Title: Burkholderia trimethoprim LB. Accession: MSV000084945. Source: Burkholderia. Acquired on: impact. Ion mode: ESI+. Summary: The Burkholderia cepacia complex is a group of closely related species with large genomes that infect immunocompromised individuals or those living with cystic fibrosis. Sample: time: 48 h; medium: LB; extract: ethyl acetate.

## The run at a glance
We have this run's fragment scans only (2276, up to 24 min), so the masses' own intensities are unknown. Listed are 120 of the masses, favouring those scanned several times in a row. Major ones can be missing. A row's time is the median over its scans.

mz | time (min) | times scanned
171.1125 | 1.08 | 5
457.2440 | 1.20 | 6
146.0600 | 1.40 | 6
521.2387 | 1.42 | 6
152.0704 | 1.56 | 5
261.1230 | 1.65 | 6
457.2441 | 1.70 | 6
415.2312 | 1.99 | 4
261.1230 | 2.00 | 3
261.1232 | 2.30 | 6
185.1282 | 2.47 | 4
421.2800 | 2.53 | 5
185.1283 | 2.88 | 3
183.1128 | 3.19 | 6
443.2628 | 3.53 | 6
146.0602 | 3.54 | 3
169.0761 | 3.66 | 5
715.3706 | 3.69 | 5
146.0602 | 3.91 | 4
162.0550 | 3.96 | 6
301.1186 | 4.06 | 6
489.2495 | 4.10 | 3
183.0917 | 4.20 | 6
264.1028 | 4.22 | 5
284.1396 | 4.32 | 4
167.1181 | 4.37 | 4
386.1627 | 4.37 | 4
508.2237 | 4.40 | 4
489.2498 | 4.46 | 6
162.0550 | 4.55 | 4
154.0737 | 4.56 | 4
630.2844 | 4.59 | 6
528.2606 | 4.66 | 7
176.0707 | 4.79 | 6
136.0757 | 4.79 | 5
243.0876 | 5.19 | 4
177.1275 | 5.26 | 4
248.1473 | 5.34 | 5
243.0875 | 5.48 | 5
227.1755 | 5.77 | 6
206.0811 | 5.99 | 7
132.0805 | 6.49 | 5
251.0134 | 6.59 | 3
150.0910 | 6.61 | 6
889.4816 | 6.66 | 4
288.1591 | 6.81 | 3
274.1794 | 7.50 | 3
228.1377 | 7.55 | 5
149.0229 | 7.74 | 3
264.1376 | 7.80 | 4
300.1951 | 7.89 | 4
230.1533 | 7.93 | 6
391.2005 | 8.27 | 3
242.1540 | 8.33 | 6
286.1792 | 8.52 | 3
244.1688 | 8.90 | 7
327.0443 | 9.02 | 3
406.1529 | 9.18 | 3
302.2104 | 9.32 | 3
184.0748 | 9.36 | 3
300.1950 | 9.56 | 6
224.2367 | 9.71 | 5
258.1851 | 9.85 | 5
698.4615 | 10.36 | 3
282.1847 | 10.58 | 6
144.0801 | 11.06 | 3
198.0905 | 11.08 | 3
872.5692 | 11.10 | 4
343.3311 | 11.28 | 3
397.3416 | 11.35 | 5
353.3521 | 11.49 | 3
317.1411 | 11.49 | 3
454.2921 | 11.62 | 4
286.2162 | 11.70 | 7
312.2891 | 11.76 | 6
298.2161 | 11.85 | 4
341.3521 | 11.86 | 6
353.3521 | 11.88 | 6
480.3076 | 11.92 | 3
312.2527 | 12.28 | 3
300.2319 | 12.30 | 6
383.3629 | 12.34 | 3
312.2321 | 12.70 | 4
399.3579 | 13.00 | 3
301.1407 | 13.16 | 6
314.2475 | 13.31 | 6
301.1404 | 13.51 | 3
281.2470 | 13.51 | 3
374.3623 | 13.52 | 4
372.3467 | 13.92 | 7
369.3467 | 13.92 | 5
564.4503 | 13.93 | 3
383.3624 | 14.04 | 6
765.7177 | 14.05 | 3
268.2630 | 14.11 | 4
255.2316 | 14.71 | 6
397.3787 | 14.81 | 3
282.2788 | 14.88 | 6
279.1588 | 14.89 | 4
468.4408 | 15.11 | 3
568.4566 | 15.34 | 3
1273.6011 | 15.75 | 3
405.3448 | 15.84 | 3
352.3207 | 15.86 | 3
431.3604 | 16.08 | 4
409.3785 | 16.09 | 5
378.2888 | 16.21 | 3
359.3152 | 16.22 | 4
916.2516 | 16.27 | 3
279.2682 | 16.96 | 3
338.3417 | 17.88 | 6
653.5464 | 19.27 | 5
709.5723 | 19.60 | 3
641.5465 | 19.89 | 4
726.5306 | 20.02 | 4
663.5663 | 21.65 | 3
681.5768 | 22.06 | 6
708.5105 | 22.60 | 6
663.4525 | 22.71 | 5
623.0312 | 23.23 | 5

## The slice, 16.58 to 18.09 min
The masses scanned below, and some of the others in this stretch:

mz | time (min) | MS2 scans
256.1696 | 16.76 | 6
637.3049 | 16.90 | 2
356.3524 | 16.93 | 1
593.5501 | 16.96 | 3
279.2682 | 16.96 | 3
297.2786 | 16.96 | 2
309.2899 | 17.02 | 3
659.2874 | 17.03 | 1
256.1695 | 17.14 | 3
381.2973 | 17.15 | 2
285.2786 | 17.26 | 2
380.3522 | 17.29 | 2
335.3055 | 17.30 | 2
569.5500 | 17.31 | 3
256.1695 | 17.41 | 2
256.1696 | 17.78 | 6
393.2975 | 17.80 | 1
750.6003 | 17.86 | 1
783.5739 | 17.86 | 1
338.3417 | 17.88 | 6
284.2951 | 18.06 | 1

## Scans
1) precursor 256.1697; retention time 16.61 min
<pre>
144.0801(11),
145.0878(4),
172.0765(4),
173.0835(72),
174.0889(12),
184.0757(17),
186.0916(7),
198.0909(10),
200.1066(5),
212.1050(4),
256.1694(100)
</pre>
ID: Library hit: 2-(2-Heptenyl)-3-methyl-4-quinolinol; C17H21NO; [M+H]+; CCCCC=CCc1[nH]c2ccccc2c(=O)c1C.
Assigned peaks:
144.0801 = C10H10N+
172.0765 = C11H10NO+ (*Cc1[nH]c2ccccc2c(=O)c1C)
173.0835 = C11H11NO+•
184.0757 = C12H10NO+
186.0916 = C12H12NO+
198.0909 = C13H12NO+ (*C=CCc1[nH]c2ccccc2c(=O)c1C)
200.1066 = C13H14NO+ (*C=CCc1[nH]c2ccccc2c(=O)c1C)
256.1694 = precursor

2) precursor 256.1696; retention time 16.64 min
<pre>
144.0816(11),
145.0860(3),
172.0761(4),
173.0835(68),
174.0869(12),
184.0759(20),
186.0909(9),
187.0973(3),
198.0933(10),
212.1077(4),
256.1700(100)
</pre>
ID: The ion is C17H22NO+.
Assigned peaks:
144.0816 = C10H10N+
172.0761 = C11H10NO+
173.0835 = C11H11NO+•
184.0759 = C12H10NO+
186.0909 = C12H12NO+
212.1077 = C14H14NO+
256.1700 = precursor

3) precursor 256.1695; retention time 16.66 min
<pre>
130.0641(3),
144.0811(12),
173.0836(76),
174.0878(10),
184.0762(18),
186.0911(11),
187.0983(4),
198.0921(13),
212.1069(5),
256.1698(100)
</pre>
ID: 2-(2-Heptenyl)-3-methyl-4-quinolinol, C17H21NO, [M+H]+, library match (level 2). SMILES CCCCC=CCc1[nH]c2ccccc2c(=O)c1C.
Assigned peaks:
130.0641 = C9H8N+
144.0811 = C10H10N+
173.0836 = C11H11NO+•
184.0762 = C12H10NO+
186.0911 = C12H12NO+
198.0921 = C13H12NO+ (*C=CCc1[nH]c2ccccc2c(=O)c1C)
212.1069 = C14H14NO+
256.1698 = precursor

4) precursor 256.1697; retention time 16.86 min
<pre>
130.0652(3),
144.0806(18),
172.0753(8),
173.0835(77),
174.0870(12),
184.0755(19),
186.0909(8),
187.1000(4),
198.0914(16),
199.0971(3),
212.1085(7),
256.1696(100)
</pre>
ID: The ion is C17H22NO+.
Assigned peaks:
130.0652 = C9H8N+
144.0806 = C10H10N+
172.0753 = C11H10NO+
173.0835 = C11H11NO+•
184.0755 = C12H10NO+
186.0909 = C12H12NO+
198.0914 = C13H12NO+
256.1696 = precursor

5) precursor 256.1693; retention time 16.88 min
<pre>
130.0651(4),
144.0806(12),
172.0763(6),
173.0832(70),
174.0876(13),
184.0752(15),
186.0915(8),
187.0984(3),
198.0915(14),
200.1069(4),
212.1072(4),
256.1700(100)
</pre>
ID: [M+H]+ of 2-(2-Heptenyl)-3-methyl-4-quinolinol (C17H21NO); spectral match. [nH]1c(CC=CCCCC)c(C)c(=O)c2ccccc12.
Assigned peaks:
130.0651 = C9H8N+
144.0806 = C10H10N+
172.0763 = C11H10NO+ (*Cc1[nH]c2ccccc2c(=O)c1C)
173.0832 = C11H11NO+•
184.0752 = C12H10NO+
186.0915 = C12H12NO+
198.0915 = C13H12NO+ (*C=CCc1[nH]c2ccccc2c(=O)c1C)
200.1069 = C13H14NO+ (*C=CCc1[nH]c2ccccc2c(=O)c1C)
212.1072 = C14H14NO+
256.1700 = precursor

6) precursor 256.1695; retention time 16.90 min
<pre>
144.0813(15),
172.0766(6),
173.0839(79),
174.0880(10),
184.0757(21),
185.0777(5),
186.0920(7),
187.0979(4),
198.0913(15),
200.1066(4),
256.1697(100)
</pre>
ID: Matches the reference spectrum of 2-(2-Heptenyl)-3-methyl-4-quinolinol. Formula C17H21NO, ion [M+H]+, structure c1ccc2c(=O)c(C)c(CC=CCCCC)[nH]c2c1.
Assigned peaks:
144.0813 = C10H10N+
172.0766 = C11H10NO+ (*Cc1[nH]c2ccccc2c(=O)c1C)
173.0839 = C11H11NO+•
184.0757 = C12H10NO+
186.0920 = C12H12NO+
198.0913 = C13H12NO+ (*C=CCc1[nH]c2ccccc2c(=O)c1C)
200.1066 = C13H14NO+ (*C=CCc1[nH]c2ccccc2c(=O)c1C)
256.1697 = precursor

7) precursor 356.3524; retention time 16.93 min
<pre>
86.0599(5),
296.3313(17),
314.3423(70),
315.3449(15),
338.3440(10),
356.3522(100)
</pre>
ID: C22H46NO2+; most likely C22H45NO2 as [M+H]+. No structure assigned.
Assigned peaks:
86.0599 = C4H8NO+
296.3313 = C20H42N+
314.3423 = C20H44NO+
356.3522 = precursor

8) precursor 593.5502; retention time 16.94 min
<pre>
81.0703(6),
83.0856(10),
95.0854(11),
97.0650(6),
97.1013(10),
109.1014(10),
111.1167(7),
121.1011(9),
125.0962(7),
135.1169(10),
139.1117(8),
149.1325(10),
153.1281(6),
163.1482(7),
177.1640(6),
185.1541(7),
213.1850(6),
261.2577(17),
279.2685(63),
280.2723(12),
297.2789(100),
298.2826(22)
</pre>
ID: The ion is C38H73O4+.
Assigned peaks:
81.0703 = C6H9+
83.0856 = C6H11+
95.0854 = C7H11+
97.0650 = C6H9O+
97.1013 = C7H13+
109.1014 = C8H13+
111.1167 = C8H15+
121.1011 = C9H13+
125.0962 = C8H13O+
135.1169 = C10H15+
139.1117 = C9H15O+
149.1325 = C11H17+
153.1281 = C10H17O+
163.1482 = C12H19+
177.1640 = C13H21+
185.1541 = C11H21O2+
213.1850 = C13H25O2+
261.2577 = C19H33+
279.2685 = C19H35O+
297.2789 = C19H37O2+

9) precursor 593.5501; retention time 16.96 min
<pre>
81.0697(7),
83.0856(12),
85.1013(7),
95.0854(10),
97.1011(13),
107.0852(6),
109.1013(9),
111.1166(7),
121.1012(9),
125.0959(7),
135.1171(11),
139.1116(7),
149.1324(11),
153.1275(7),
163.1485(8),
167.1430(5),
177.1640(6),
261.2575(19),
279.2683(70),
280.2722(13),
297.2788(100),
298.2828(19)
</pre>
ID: The ion is C38H73O4+.
Assigned peaks:
81.0697 = C6H9+
83.0856 = C6H11+
85.1013 = C6H13+
95.0854 = C7H11+
97.1011 = C7H13+
107.0852 = C8H11+
109.1013 = C8H13+
111.1166 = C8H15+
121.1012 = C9H13+
125.0959 = C8H13O+
135.1171 = C10H15+
139.1116 = C9H15O+
149.1324 = C11H17+
153.1275 = C10H17O+
163.1485 = C12H19+
167.1430 = C11H19O+
177.1640 = C13H21+
261.2575 = C19H33+
279.2683 = C19H35O+
297.2788 = C19H37O2+

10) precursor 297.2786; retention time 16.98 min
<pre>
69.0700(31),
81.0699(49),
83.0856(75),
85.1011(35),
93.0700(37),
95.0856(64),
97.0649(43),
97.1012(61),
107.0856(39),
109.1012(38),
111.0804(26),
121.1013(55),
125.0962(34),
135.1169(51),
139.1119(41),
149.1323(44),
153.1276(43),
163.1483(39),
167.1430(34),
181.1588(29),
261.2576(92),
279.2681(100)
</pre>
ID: The ion is C19H37O2+.
Assigned peaks:
69.0700 = C5H9+
81.0699 = C6H9+
83.0856 = C6H11+
85.1011 = C6H13+
93.0700 = C7H9+
95.0856 = C7H11+
97.0649 = C6H9O+
97.1012 = C7H13+
107.0856 = C8H11+
109.1012 = C8H13+
111.0804 = C7H11O+
121.1013 = C9H13+
125.0962 = C8H13O+
135.1169 = C10H15+
139.1119 = C9H15O+
149.1323 = C11H17+
153.1276 = C10H17O+
163.1483 = C12H19+
167.1430 = C11H19O+
181.1588 = C12H21O+
261.2576 = C19H33+
279.2681 = C19H35O+

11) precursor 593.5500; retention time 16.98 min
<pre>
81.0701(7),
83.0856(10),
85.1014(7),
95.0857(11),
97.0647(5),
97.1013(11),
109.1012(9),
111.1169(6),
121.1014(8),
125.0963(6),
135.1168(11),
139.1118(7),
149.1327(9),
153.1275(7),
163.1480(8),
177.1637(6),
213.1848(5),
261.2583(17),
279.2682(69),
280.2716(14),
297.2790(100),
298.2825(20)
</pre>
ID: The ion is C38H73O4+.
Assigned peaks:
81.0701 = C6H9+
83.0856 = C6H11+
85.1014 = C6H13+
95.0857 = C7H11+
97.0647 = C6H9O+
97.1013 = C7H13+
109.1012 = C8H13+
111.1169 = C8H15+
121.1014 = C9H13+
125.0963 = C8H13O+
135.1168 = C10H15+
139.1118 = C9H15O+
149.1327 = C11H17+
153.1275 = C10H17O+
163.1480 = C12H19+
177.1637 = C13H21+
213.1848 = C13H25O2+
261.2583 = C19H33+
279.2682 = C19H35O+
297.2790 = C19H37O2+

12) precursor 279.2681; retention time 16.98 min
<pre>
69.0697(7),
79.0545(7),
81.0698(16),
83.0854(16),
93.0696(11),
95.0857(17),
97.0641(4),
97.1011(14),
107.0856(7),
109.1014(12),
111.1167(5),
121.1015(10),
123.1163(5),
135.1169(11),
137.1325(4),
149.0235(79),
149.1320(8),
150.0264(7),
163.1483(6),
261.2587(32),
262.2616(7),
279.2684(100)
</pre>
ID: The ion is C19H35O+.
Assigned peaks:
69.0697 = C5H9+
79.0545 = C6H7+
81.0698 = C6H9+
83.0854 = C6H11+
93.0696 = C7H9+
95.0857 = C7H11+
97.0641 = C6H9O+
97.1011 = C7H13+
107.0856 = C8H11+
109.1014 = C8H13+
111.1167 = C8H15+
121.1015 = C9H13+
123.1163 = C9H15+
135.1169 = C10H15+
137.1325 = C10H17+
149.1320 = C11H17+
163.1483 = C12H19+
261.2587 = C19H33+
279.2684 = precursor

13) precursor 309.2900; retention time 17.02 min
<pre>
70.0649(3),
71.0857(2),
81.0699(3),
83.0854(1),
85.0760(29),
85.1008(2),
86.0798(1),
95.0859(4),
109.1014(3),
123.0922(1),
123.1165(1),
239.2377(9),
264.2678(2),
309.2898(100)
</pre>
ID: Tentative composition C19H37N2O+.
Assigned peaks:
70.0649 = C4H8N+
71.0857 = C5H11+
81.0699 = C6H9+
85.0760 = C4H9N2+
85.1008 = C6H13+
95.0859 = C7H11+
109.1014 = C8H13+
123.1165 = C9H15+
239.2377 = C16H31O+
264.2678 = C18H34N+
309.2898 = precursor

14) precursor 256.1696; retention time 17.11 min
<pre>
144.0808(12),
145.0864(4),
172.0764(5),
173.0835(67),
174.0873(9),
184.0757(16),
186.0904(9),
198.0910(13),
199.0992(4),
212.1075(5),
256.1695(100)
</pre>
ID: [M+H]+, C17H21NO, CCCCC=CCc1[nH]c2ccccc2c(=O)c1C, 2-(2-Heptenyl)-3-methyl-4-quinolinol [level 2].
Assigned peaks:
144.0808 = C10H10N+
172.0764 = C11H10NO+ (*Cc1[nH]c2ccccc2c(=O)c1C)
173.0835 = C11H11NO+•
184.0757 = C12H10NO+
186.0904 = C12H12NO+
198.0910 = C13H12NO+ (*C=CCc1[nH]c2ccccc2c(=O)c1C)
212.1075 = C14H14NO+
256.1695 = precursor

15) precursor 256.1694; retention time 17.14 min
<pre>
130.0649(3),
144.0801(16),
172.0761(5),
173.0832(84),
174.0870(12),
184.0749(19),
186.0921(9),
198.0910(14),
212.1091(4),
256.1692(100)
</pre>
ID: [M+H]+ of 2-(2-Heptenyl)-3-methyl-4-quinolinol (C17H21NO); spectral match. c1ccc2c(=O)c(C)c(CC=CCCCC)[nH]c2c1.
Assigned peaks:
130.0649 = C9H8N+
144.0801 = C10H10N+
172.0761 = C11H10NO+ (*Cc1[nH]c2ccccc2c(=O)c1C)
173.0832 = C11H11NO+•
184.0749 = C12H10NO+
186.0921 = C12H12NO+
198.0910 = C13H12NO+ (*C=CCc1[nH]c2ccccc2c(=O)c1C)
256.1692 = precursor

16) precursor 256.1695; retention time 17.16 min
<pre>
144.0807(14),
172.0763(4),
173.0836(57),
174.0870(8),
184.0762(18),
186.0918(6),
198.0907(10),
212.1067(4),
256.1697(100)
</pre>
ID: [M+H]+ of 2-(2-Heptenyl)-3-methyl-4-quinolinol (C17H21NO); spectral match. CCCCC=CCc1[nH]c2ccccc2c(=O)c1C.
Assigned peaks:
144.0807 = C10H10N+
172.0763 = C11H10NO+ (*Cc1[nH]c2ccccc2c(=O)c1C)
173.0836 = C11H11NO+•
184.0762 = C12H10NO+
186.0918 = C12H12NO+
198.0907 = C13H12NO+ (*C=CCc1[nH]c2ccccc2c(=O)c1C)
212.1067 = C14H14NO+
256.1697 = precursor

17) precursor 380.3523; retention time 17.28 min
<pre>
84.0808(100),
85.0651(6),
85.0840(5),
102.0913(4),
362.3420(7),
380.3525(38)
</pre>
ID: The ion is C24H46NO2+.
Assigned peaks:
84.0808 = C5H10N+
85.0651 = C5H9O+
102.0913 = C5H12NO+
362.3420 = C24H44NO+
380.3525 = precursor

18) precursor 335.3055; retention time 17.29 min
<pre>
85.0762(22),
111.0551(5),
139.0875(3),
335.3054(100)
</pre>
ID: C21H39N2O+; most likely C21H38N2O as [M+H]+. No structure assigned.
Assigned peaks:
85.0762 = C4H9N2+
111.0551 = C5H7N2O+
335.3054 = precursor

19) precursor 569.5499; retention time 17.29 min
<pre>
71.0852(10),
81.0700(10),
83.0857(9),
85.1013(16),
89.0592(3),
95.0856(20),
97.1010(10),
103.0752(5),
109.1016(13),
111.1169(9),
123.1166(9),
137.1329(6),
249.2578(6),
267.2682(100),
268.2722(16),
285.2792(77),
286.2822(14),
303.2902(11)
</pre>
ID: The ion is C36H73O4+.
Assigned peaks:
71.0852 = C5H11+
81.0700 = C6H9+
83.0857 = C6H11+
85.1013 = C6H13+
95.0856 = C7H11+
97.1010 = C7H13+
103.0752 = C5H11O2+
109.1016 = C8H13+
111.1169 = C8H15+
123.1166 = C9H15+
137.1329 = C10H17+
249.2578 = C18H33+
267.2682 = C18H35O+
285.2792 = C18H37O2+
303.2902 = C18H39O3+

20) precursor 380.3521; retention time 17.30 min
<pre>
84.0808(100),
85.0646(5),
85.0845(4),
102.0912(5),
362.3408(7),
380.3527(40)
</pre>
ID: The ion is C24H46NO2+.
Assigned peaks:
84.0808 = C5H10N+
85.0646 = C5H9O+
102.0912 = C5H12NO+
362.3408 = C24H44NO+
380.3527 = precursor

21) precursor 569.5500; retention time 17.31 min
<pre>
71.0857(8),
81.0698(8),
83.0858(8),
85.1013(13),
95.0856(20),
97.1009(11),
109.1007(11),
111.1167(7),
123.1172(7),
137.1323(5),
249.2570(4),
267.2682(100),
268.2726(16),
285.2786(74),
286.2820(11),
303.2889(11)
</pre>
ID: The ion is C36H73O4+.
Assigned peaks:
71.0857 = C5H11+
81.0698 = C6H9+
83.0858 = C6H11+
85.1013 = C6H13+
95.0856 = C7H11+
97.1009 = C7H13+
109.1007 = C8H13+
111.1167 = C8H15+
123.1172 = C9H15+
137.1323 = C10H17+
249.2570 = C18H33+
267.2682 = C18H35O+
285.2786 = C18H37O2+
303.2889 = C18H39O3+

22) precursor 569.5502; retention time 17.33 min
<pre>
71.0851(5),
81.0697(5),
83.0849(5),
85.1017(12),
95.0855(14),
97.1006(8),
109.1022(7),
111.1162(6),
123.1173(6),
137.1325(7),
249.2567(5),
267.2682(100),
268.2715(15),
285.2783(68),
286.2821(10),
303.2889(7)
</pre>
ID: The ion is C36H73O4+.
Assigned peaks:
71.0851 = C5H11+
81.0697 = C6H9+
83.0849 = C6H11+
85.1017 = C6H13+
95.0855 = C7H11+
97.1006 = C7H13+
111.1162 = C8H15+
123.1173 = C9H15+
137.1325 = C10H17+
249.2567 = C18H33+
267.2682 = C18H35O+
285.2783 = C18H37O2+
303.2889 = C18H39O3+

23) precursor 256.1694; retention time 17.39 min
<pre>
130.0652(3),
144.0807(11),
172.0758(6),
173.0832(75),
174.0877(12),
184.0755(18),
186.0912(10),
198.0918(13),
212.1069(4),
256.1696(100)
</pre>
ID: [M+H]+ of 2-(2-Heptenyl)-3-methyl-4-quinolinol (C17H21NO); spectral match. CCCCC=CCc1[nH]c2ccccc2c(=O)c1C Stereochemistry is not determined.
Assigned peaks:
130.0652 = C9H8N+
144.0807 = C10H10N+
172.0758 = C11H10NO+ (*Cc1[nH]c2ccccc2c(=O)c1C)
173.0832 = C11H11NO+•
184.0755 = C12H10NO+
186.0912 = C12H12NO+
198.0918 = C13H12NO+ (*C=CCc1[nH]c2ccccc2c(=O)c1C)
212.1069 = C14H14NO+
256.1696 = precursor

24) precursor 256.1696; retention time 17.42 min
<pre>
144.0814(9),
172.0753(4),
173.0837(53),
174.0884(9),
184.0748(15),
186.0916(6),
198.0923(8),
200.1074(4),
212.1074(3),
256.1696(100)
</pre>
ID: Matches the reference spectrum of 2-(2-Heptenyl)-3-methyl-4-quinolinol. Formula C17H21NO, ion [M+H]+, structure CCCCC=CCc1[nH]c2ccccc2c(=O)c1C.
Assigned peaks:
144.0814 = C10H10N+
172.0753 = C11H10NO+ (*Cc1[nH]c2ccccc2c(=O)c1C)
173.0837 = C11H11NO+•
184.0748 = C12H10NO+
186.0916 = C12H12NO+
198.0923 = C13H12NO+ (*C=CCc1[nH]c2ccccc2c(=O)c1C)
200.1074 = C13H14NO+ (*C=CCc1[nH]c2ccccc2c(=O)c1C)
212.1074 = C14H14NO+
256.1696 = precursor

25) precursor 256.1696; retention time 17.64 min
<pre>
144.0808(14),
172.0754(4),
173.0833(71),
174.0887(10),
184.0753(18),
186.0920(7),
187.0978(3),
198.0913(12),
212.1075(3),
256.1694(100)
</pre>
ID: [M+H]+ of 2-(2-Heptenyl)-3-methyl-4-quinolinol (C17H21NO); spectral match. c1ccc2c(=O)c(C)c(CC=CCCCC)[nH]c2c1.
Assigned peaks:
144.0808 = C10H10N+
172.0754 = C11H10NO+ (*Cc1[nH]c2ccccc2c(=O)c1C)
173.0833 = C11H11NO+•
184.0753 = C12H10NO+
186.0920 = C12H12NO+
198.0913 = C13H12NO+ (*C=CCc1[nH]c2ccccc2c(=O)c1C)
212.1075 = C14H14NO+
256.1694 = precursor

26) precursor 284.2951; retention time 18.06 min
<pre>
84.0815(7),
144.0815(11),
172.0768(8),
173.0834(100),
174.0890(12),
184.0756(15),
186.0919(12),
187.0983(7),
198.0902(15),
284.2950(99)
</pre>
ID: Low-mass fragments fit 84.0815 C5H10N+. Formula: undetermined. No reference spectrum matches.

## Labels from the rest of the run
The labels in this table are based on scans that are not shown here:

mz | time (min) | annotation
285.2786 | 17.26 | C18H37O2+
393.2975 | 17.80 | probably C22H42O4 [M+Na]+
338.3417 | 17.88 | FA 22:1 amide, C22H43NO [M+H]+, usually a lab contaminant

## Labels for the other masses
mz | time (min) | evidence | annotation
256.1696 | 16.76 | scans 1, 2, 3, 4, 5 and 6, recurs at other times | putatively 2-(2-Heptenyl)-3-methyl-4-quinolinol, C17H21NO [M+H]+ (perhaps background, or a peak's tail)
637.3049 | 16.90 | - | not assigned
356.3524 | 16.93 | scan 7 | probably C22H45NO2 [M+H]+
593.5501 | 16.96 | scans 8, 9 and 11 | C38H73O4+
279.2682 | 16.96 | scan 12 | C19H35O+
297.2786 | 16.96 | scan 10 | C19H37O2+
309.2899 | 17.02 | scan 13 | tentatively C19H37N2O+
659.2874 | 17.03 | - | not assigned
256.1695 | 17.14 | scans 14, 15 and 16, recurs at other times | putatively 2-(2-Heptenyl)-3-methyl-4-quinolinol, C17H21NO [M+H]+ (perhaps background, or a peak's tail)
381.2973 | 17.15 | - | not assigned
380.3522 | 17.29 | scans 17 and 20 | C24H46NO2+
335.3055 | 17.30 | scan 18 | probably C21H38N2O [M+H]+
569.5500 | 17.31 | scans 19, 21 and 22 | C36H73O4+
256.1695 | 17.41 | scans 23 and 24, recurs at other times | putatively 2-(2-Heptenyl)-3-methyl-4-quinolinol, C17H21NO [M+H]+ (perhaps background, or a peak's tail)
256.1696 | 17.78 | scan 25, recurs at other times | putatively 2-(2-Heptenyl)-3-methyl-4-quinolinol, C17H21NO [M+H]+ (perhaps background, or a peak's tail)
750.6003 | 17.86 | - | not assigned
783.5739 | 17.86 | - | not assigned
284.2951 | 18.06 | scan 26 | not assigned